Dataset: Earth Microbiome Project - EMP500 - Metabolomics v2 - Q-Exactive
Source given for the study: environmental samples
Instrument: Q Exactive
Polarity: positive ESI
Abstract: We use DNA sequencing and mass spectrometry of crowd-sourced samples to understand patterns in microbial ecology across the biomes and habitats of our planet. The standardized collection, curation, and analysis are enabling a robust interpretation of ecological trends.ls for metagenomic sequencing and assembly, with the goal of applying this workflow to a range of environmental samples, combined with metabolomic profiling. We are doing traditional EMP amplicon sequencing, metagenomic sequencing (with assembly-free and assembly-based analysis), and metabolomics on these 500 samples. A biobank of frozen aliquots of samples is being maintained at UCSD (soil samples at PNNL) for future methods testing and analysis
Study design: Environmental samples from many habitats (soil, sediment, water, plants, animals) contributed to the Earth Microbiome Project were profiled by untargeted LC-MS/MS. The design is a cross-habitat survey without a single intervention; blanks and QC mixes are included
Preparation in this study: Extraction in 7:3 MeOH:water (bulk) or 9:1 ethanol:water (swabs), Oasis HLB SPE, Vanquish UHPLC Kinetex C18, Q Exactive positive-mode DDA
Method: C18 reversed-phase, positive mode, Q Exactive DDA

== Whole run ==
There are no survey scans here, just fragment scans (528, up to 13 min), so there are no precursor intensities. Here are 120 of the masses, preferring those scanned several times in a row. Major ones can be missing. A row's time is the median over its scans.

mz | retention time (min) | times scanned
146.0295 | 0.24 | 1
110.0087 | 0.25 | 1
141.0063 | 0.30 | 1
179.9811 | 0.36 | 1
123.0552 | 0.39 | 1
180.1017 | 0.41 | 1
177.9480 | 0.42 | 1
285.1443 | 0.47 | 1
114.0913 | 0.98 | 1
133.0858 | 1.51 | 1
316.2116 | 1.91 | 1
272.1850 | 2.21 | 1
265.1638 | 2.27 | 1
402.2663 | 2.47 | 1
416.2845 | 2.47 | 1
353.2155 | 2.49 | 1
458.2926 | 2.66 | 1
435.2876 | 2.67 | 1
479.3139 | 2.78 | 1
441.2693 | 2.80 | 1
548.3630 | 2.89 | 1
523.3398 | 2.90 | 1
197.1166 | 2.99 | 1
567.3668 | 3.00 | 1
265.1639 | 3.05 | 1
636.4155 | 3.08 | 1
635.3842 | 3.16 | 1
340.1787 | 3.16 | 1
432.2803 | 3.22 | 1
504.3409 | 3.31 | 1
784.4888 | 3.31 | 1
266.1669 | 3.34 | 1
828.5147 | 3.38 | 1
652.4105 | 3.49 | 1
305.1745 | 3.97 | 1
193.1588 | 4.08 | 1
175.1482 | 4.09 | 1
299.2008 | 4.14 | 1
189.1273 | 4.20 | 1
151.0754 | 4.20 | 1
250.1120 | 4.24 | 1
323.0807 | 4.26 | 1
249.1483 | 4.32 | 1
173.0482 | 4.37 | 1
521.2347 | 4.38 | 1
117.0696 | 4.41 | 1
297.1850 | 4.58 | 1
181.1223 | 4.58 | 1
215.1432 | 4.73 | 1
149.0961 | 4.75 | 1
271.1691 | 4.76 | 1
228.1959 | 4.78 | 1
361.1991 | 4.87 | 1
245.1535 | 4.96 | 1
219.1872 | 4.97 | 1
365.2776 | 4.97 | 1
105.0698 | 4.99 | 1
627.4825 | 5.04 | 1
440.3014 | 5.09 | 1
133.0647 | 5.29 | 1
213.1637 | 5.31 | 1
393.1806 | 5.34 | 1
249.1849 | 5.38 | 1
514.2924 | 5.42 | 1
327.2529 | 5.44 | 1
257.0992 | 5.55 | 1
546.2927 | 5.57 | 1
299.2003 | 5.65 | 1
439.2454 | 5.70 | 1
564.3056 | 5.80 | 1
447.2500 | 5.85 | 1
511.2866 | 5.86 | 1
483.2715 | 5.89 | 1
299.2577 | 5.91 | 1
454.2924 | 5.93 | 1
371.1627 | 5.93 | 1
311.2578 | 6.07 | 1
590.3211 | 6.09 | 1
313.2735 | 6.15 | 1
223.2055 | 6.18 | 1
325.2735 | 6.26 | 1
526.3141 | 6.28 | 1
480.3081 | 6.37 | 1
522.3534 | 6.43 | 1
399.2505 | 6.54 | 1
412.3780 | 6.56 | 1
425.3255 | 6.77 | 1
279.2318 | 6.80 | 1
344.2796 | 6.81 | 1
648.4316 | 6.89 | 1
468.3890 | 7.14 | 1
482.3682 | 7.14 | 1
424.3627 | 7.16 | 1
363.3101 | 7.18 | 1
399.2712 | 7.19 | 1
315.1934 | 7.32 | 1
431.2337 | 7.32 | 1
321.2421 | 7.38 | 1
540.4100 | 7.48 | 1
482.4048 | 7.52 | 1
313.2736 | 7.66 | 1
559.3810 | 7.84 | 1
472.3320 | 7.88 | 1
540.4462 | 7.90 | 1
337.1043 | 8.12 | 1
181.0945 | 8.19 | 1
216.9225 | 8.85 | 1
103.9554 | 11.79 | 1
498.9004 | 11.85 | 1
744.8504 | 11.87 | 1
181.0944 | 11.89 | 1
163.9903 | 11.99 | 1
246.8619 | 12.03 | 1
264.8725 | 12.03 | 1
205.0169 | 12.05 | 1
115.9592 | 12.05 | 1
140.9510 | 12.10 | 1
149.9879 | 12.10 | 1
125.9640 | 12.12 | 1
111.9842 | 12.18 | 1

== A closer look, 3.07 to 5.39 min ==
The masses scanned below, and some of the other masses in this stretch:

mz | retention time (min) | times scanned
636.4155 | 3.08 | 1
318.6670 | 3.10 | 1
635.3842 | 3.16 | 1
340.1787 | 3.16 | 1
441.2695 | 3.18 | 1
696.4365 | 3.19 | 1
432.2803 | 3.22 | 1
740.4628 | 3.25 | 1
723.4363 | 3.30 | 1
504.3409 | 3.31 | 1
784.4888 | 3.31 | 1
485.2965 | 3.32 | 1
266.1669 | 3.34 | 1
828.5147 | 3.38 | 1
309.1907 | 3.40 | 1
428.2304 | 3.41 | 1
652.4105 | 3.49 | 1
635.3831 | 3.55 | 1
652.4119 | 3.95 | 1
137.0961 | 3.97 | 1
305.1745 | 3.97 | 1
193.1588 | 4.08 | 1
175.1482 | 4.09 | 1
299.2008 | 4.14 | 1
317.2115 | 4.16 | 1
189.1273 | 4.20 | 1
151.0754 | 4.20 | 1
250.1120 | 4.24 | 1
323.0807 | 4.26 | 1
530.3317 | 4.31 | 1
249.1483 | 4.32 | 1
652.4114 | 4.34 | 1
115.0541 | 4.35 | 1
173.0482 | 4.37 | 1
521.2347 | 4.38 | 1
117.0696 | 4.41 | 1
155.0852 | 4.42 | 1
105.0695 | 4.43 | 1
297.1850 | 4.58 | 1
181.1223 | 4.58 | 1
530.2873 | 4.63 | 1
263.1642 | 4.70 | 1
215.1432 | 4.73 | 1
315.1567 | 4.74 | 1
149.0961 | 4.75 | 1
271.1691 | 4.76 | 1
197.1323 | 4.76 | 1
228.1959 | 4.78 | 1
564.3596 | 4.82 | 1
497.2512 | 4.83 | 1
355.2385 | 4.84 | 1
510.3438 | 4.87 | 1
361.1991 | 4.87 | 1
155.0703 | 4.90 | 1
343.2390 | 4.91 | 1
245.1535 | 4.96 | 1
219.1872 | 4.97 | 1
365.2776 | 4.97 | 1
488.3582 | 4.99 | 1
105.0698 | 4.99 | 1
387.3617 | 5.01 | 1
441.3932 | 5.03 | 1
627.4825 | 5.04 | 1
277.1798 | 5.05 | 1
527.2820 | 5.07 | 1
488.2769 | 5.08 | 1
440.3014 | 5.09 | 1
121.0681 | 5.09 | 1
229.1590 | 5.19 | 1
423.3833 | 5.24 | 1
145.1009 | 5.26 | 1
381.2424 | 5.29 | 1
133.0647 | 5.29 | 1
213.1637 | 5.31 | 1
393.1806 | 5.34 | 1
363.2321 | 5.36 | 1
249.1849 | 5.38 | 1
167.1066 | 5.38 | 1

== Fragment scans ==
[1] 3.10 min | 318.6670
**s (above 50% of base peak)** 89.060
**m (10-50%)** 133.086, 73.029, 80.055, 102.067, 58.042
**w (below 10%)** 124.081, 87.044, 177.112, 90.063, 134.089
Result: Fragments with one fitting formula: 89.060 C4H9O2+, 87.044 C4H7O2+, 73.029 C3H5O2+.

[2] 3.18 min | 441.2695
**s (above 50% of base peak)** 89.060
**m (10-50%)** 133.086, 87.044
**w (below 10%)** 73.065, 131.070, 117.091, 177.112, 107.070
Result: Ion formula C20H41O10+; adduct and structure open. Likely class: Organooxygen compounds.
Candidates, with the chance of each:
decaethylene glycol, OCCOCCOCCOCCOCCOCCOCCOCCOCCOCCO as [M+H-H2O]+: 20%
CCOCCOCCOCCOCCOCCOCCOCCOCCC(=O)OC as [M+H]+: 10%
C=COCCOCCOCCOCCOCCOCCOCCOCCOCCO as [M+H]+ (in silico): 7%
1,4,7,10,13,16,19,22,25,28-decaoxacyclotriacontane, C1COCCOCCOCCOCCOCCOCCOCCOCCOCCO1 as [M+H]+: 5%
not listed: 58%
Fragment ions:
73.065 C4H9O+
87.044 C4H7O2+
89.060 C4H9O2+
117.091 C6H13O2+
131.070 C6H11O3+
133.086 C6H13O3+
177.112 C8H17O4+

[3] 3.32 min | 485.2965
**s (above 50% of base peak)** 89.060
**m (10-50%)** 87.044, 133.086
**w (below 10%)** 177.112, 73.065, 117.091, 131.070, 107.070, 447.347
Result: Ion formula C22H45O11+; adduct and structure open.
Fragment ions:
73.065 C4H9O+
87.044 C4H7O2+
89.060 C4H9O2+
117.091 C6H13O2+
131.070 C6H11O3+
133.086 C6H13O3+
177.112 C8H17O4+

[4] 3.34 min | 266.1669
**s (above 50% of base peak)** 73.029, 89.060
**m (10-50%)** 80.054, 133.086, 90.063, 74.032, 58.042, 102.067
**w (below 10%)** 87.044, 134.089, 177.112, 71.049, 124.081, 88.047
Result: Unassigned.

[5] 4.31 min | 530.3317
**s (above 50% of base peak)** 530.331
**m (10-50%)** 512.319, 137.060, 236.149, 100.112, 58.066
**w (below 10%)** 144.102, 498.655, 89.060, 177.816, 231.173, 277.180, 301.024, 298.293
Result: Fragments with one fitting formula: 144.102 C7H14NO2+, 100.112 C6H14N+, 89.060 C4H9O2+, 58.066 C3H8N+.

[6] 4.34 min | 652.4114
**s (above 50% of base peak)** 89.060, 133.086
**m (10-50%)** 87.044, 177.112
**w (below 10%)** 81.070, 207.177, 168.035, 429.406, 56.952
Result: [M+NH4]+ of C28H58O15, probably HO-PEG14-OH, OCCOCCOCCOCCOCCOCCOCCOCCOCCOCCOCCOCCOCCOCCO. Likely class: Organooxygen compounds.
Candidates for C28H58O15 [M+NH4]+, with the chance of each:
HO-PEG14-OH, OCCOCCOCCOCCOCCOCCOCCOCCOCCOCCOCCOCCOCCOCCO: 85%
not listed: 15%
Fragment ions:
81.070 C6H9+
87.044 C4H7O2+
89.060 C4H9O2+
133.086 C6H13O3+
177.112 C8H17O4+

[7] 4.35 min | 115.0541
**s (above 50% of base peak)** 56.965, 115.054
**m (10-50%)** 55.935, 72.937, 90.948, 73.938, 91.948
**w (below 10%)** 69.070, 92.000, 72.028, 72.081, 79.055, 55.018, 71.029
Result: Reads as inorganic or metal-containing ion. A better scan would help confirm this.

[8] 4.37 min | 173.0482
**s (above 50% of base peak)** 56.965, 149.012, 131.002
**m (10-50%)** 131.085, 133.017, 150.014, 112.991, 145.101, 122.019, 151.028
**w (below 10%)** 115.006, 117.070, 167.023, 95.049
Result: Probably not a sample metabolite as such: calcium adduct ion, CaC6H13O3+.

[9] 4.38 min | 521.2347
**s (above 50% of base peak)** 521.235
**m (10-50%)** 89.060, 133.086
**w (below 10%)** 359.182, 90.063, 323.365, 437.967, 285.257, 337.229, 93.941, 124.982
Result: Mass differences fit C6H10O5 to 359.182. Fragments with one fitting formula: 133.086 C6H13O3+, 89.060 C4H9O2+.

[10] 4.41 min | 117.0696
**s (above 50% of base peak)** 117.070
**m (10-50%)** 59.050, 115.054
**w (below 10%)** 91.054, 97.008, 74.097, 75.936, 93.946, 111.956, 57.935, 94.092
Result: Ion formula C9H9+; adduct and structure open. A better scan would help confirm this.

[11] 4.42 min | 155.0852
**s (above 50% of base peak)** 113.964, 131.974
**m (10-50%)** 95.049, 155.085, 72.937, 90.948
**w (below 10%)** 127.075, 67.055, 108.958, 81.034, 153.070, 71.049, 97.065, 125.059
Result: Ion formula probably C12H11+. May be an in-source fragment. Some main peaks are unassigned, so the spectrum may be mixed.

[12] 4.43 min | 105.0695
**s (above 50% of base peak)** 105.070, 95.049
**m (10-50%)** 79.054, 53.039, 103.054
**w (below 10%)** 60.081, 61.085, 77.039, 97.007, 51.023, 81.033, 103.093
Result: Ion formula C8H9+; adduct and structure open.

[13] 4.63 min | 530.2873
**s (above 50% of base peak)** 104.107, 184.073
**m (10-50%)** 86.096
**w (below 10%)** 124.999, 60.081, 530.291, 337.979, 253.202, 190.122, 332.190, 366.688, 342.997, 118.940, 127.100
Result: Fragments with one fitting formula: 104.107 C5H14NO+, 86.096 C5H12N+, 60.081 C3H10N+.

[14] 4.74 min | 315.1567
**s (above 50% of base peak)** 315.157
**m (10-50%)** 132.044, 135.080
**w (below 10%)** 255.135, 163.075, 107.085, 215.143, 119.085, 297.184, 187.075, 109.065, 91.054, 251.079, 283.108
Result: Ion formula probably C17H24NaO4+. A better scan would help confirm this.
Candidates for C17H24O4 [M+Na]+, with the chance of each:
isotrichodermin, CC(=O)OC1CC2(C)C3(C)CCC(C)=CC3OC1C21CO1: 14%
CC(=O)OC1CC2C(C)CCC3C(C)C(=O)OC23C=C1C: 4%
not listed: 82%
Fragment ions:
91.054 C7H7+
107.085 C8H11+
109.065 C7H9O+
119.085 C9H11+
135.080 C9H11O+
163.075 C10H11O2+
187.075 C12H11O2+
215.143 C15H19O+
255.135 C15H20NaO2+ loss of C2H4O2
315.157 C17H24NaO4+ (precursor)

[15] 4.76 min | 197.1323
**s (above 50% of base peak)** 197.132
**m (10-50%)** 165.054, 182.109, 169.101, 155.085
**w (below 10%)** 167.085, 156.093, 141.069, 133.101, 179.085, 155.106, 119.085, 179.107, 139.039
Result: Ion formula C15H17+; adduct and structure open.
Fragment ions:
119.085 C9H11+ loss of C6H6
133.101 C10H13+ loss of C5H4
141.069 C11H9+ loss of C4H8
155.085 C12H11+ loss of C3H6
156.093 C12H12+•
167.085 C13H11+ loss of C2H6
169.101 C13H13+ loss of C2H4
182.109 C14H14+•
197.132 C15H17+ (precursor)

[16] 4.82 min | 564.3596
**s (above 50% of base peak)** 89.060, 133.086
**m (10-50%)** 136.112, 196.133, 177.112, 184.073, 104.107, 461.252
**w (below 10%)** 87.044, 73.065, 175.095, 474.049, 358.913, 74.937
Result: Ion formula C24H54NO13+; adduct and structure open. Likely class: Organooxygen compounds.
Fragment ions:
73.065 C4H9O+
87.044 C4H7O2+
89.060 C4H9O2+
133.086 C6H13O3+
177.112 C8H17O4+
196.133 C11H18NO2+

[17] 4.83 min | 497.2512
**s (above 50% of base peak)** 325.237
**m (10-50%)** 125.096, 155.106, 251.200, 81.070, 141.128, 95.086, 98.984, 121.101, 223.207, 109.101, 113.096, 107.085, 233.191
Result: A weak lead: LPG 16:2;O, C22H41O10P, [M+H]+.
Fragment ions:
81.070 C6H9+
95.086 C7H11+
98.984 H4O4P+
107.085 C8H11+
109.101 C8H13+
113.096 C7H13O+
121.101 C9H13+
125.096 C8H13O+
141.128 C9H17O+
155.106 C9H15O2+
233.191 C16H25O+
251.200 C16H27O2+
325.237 C19H33O4+

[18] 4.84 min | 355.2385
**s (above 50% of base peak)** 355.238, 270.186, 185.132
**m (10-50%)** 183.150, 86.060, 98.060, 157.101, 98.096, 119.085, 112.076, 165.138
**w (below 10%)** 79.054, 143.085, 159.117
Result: Ion formula probably C22H31N2O2+.
Fragment ions:
79.054 C6H7+
86.060 C4H8NO+
98.060 C5H8NO+
98.096 C6H12N+
112.076 C6H10NO+
119.085 C9H11+
143.085 C11H11+
157.101 C12H13+
159.117 C12H15+
165.138 C10H17N2+
183.150 C10H19N2O+
185.132 C14H17+
270.186 C18H24NO+ loss of C4H7NO
355.238 C22H31N2O2+ (precursor)

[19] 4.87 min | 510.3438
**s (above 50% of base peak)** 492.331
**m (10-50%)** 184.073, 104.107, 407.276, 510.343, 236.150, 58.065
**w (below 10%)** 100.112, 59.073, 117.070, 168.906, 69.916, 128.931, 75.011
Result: Fragments with one fitting formula: 104.107 C5H14NO+, 100.112 C6H14N+, 58.065 C3H8N+.

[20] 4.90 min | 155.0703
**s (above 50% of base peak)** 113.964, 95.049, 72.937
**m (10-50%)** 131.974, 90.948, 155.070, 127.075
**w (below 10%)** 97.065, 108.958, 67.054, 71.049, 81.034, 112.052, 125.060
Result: Ion formula C8H11O3+; adduct and structure open. Some main peaks are unassigned, so the spectrum may be mixed.

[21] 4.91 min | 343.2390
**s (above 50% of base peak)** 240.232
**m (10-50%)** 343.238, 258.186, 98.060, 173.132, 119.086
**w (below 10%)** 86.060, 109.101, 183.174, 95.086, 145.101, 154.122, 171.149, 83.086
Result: Tentative formulas, best first: C21H31N2O2+ 0.36. Fragments with one fitting formula: 173.132 C13H17+, 119.086 C9H11+, 109.101 C8H13+, 98.060 C5H8NO+, 86.060 C4H8NO+.

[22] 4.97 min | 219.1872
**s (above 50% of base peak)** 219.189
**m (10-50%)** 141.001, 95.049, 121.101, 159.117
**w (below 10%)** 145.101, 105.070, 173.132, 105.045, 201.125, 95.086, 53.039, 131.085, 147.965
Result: Fragments with one fitting formula: 173.132 C13H17+, 159.117 C12H15+, 131.085 C10H11+, 121.101 C9H13+, 105.070 C8H9+, 105.045 C6H5N2+, 95.086 C7H11+, 53.039 C4H5+.

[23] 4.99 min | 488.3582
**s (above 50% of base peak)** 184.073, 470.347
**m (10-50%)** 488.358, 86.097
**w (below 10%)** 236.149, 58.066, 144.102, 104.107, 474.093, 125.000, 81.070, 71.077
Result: Mass differences fit H2O to 470.347. Fragments with one fitting formula: 144.102 C7H14NO2+, 86.097 C5H12N+, 58.066 C3H8N+.

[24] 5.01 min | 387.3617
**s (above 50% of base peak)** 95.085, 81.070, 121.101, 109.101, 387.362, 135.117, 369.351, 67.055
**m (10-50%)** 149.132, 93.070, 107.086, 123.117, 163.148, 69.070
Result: Ion formula C27H47O+; adduct and structure open. Likely class: Steroids and steroid derivatives.
Fragment ions:
67.055 C5H7+
69.070 C5H9+
81.070 C6H9+
93.070 C7H9+
95.085 C7H11+
107.086 C8H11+
109.101 C8H13+
121.101 C9H13+
123.117 C9H15+
135.117 C10H15+
149.132 C11H17+
163.148 C12H19+
369.351 C27H45+ loss of H2O
387.362 C27H47O+ (precursor)

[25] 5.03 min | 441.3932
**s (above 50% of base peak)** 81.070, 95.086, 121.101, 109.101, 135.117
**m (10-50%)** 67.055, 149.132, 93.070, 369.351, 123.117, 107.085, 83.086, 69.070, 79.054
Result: Likely formula C27H52O4 ([M+H]+, ion C27H53O4+).
Fragment ions:
67.055 C5H7+
69.070 C5H9+
79.054 C6H7+
81.070 C6H9+
83.086 C6H11+
93.070 C7H9+
95.086 C7H11+
107.085 C8H11+
109.101 C8H13+
121.101 C9H13+
123.117 C9H15+
135.117 C10H15+
149.132 C11H17+
369.351 C27H45+

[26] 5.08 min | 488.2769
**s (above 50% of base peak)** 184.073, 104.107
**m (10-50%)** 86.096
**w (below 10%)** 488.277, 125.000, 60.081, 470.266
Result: Lipid: LPC 16:4 (C24H42NO7P, [M+H]+). Double-bond position and branching are not determined.
Fragment ions:
60.081 C3H10N+
86.096 C5H12N+
104.107 C5H14NO+
125.000 C2H6O4P+
184.073 C5H15NO4P+
488.277 C24H43NO7P+ (precursor)

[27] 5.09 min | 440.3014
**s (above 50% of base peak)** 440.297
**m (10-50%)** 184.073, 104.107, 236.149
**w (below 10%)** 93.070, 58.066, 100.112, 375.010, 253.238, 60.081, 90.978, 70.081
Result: Fragments with one fitting formula: 104.107 C5H14NO+, 100.112 C6H14N+, 93.070 C7H9+, 60.081 C3H10N+, 58.066 C3H8N+.

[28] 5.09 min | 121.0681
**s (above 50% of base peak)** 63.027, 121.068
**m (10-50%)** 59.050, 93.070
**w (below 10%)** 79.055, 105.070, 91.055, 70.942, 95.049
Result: Likely formula C5H13OS ([M]+, ion C5H13OS+).
Candidates for C5H13OS [M]+, with the chance of each:
2-hydroxypropyl(dimethyl)sulfanium, CC(O)C[S+](C)C: 15%
CCC(O)[S+](C)C (in silico): 6%
CC(CO)[S+](C)C (in silico): 6%
3-hydroxypropyl(dimethyl)sulfanium, C[S+](C)CCCO: 3%
not listed: 70%
Fragment ions:
59.050 C3H7O+ loss of C2H6S
63.027 C2H7S+ loss of C3H6O
121.068 C5H13OS+ (precursor)

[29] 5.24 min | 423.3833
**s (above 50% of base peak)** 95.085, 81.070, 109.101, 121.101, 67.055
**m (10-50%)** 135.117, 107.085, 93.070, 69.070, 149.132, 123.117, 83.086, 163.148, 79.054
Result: Ion formula C27H51O3+; adduct and structure open.
Fragment ions:
67.055 C5H7+
69.070 C5H9+
79.054 C6H7+
81.070 C6H9+
83.086 C6H11+
93.070 C7H9+
95.085 C7H11+
107.085 C8H11+
109.101 C8H13+
121.101 C9H13+
123.117 C9H15+
135.117 C10H15+
149.132 C11H17+
163.148 C12H19+

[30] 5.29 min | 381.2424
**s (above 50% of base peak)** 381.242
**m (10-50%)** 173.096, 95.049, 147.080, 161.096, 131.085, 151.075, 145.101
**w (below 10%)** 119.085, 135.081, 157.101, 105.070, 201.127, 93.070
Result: Ion formula C25H33O3+; adduct and structure open.
Fragment ions:
93.070 C7H9+
95.049 C6H7O+
105.070 C8H9+
119.085 C9H11+
131.085 C10H11+
135.081 C9H11O+
145.101 C11H13+
147.080 C10H11O+
151.075 C9H11O2+
157.101 C12H13+
161.096 C11H13O+
173.096 C12H13O+
201.127 C14H17O+
381.242 C25H33O3+ (precursor)

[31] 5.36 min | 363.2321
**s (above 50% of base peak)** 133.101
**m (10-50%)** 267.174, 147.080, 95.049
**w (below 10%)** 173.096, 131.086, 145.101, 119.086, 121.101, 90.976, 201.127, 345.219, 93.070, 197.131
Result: Ion formula probably C25H31O2+.
Fragment ions:
93.070 C7H9+
95.049 C6H7O+
119.086 C9H11+
121.101 C9H13+
131.086 C10H11+
133.101 C10H13+
145.101 C11H13+
147.080 C10H11O+
173.096 C12H13O+
201.127 C14H17O+
267.174 C19H23O+ loss of C6H8O

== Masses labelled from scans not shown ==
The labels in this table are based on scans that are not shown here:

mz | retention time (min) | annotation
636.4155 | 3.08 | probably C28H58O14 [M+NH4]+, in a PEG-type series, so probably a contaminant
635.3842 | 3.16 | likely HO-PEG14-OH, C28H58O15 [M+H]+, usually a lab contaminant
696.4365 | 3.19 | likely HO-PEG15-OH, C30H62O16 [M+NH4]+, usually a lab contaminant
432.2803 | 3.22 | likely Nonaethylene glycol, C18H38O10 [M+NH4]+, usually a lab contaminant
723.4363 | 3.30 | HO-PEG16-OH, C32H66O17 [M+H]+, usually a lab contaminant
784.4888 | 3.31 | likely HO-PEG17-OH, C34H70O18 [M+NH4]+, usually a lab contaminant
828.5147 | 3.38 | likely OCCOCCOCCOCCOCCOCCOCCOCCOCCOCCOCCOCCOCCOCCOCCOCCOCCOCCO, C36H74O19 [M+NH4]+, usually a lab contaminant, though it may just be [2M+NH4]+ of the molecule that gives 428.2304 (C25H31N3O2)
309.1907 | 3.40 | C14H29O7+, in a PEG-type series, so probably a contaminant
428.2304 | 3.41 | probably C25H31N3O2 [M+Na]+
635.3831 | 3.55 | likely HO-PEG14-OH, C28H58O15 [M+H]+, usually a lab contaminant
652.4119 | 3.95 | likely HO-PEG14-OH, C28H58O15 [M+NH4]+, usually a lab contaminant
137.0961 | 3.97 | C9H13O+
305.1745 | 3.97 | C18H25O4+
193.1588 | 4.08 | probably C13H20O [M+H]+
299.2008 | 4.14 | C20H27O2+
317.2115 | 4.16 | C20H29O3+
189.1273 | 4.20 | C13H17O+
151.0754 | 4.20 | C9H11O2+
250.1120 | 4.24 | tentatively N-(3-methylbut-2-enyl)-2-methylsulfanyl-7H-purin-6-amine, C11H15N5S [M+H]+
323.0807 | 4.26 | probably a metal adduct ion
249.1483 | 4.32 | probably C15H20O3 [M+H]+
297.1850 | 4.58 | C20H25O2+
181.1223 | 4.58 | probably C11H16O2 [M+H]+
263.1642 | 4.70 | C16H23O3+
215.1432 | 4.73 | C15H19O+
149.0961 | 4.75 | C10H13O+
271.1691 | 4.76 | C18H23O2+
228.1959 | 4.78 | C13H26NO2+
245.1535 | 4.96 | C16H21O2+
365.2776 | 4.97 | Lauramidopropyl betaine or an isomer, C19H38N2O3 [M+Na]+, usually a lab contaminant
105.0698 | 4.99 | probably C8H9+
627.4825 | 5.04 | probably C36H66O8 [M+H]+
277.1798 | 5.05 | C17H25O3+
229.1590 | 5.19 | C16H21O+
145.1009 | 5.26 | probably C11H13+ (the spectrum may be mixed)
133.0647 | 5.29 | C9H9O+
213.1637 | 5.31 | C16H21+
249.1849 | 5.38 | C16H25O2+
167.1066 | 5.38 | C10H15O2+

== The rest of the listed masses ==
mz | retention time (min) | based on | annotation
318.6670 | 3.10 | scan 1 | no label
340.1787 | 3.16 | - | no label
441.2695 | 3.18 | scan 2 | C20H41O10+, in a PEG-type series, so probably a contaminant
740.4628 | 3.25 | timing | probably [M+NH4]+ of the molecule that gives 723.4363 (HO-PEG16-OH), usually a lab contaminant
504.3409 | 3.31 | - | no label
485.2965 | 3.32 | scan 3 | C22H45O11+, in a PEG-type series, so probably a contaminant
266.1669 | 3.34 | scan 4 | no label
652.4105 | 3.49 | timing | probably [M+NH4]+ of the molecule that gives 635.3831 (likely HO-PEG14-OH), usually a lab contaminant
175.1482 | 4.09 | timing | probably [M+H-H2O]+ of the molecule that gives 193.1588 (C13H20O)
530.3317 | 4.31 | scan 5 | no label
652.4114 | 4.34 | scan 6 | likely HO-PEG14-OH, C28H58O15 [M+NH4]+, usually a lab contaminant
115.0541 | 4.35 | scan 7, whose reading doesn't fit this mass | no label
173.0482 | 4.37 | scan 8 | probably a calcium adduct ion
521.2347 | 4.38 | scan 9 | no label
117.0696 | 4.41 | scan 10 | probably C9H9+
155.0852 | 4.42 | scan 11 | tentatively C12H11+ (the spectrum may be mixed)
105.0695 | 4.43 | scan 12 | probably C8H9+
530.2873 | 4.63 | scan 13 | no label
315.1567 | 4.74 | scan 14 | tentatively C17H24NaO4+
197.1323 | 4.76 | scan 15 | C15H17+
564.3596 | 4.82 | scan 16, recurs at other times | C24H54NO13+ (perhaps background, or a peak's tail)
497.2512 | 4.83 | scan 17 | tentatively LPG 16:2;O, C22H41O10P [M+H]+
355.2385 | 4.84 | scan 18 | tentatively C22H31N2O2+
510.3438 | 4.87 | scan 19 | no label
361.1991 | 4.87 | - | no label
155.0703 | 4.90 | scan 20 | probably C8H11O3+ (the spectrum may be mixed)
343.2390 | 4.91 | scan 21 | no label
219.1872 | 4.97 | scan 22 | no label
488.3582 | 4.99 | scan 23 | no label
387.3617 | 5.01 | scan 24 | C27H47O+
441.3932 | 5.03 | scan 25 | probably C27H52O4 [M+H]+
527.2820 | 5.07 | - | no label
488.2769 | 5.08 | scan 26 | LPC 16:4, C24H42NO7P [M+H]+
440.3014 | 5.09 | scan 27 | no label
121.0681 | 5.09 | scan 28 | probably C5H13OS [M]+
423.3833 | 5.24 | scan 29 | C27H51O3+
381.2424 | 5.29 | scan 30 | C25H33O3+
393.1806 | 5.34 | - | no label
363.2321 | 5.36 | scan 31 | tentatively C25H31O2+

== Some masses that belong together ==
- At 3.30 min, 2 masses probably come from one molecule, HO-PEG16-OH (C32H66O17), usually a lab contaminant: 723.4363 [M+H]+ and 740.4628 [M+NH4]+.
- At 3.55 min, 2 masses probably come from one molecule, likely HO-PEG14-OH (C28H58O15), usually a lab contaminant: 635.3831 [M+H]+ and 652.4105 [M+NH4]+.
- At 4.08 min, 2 masses probably come from one molecule, C13H20O: 193.1588 [M+H]+ and 175.1482 [M+H-H2O]+.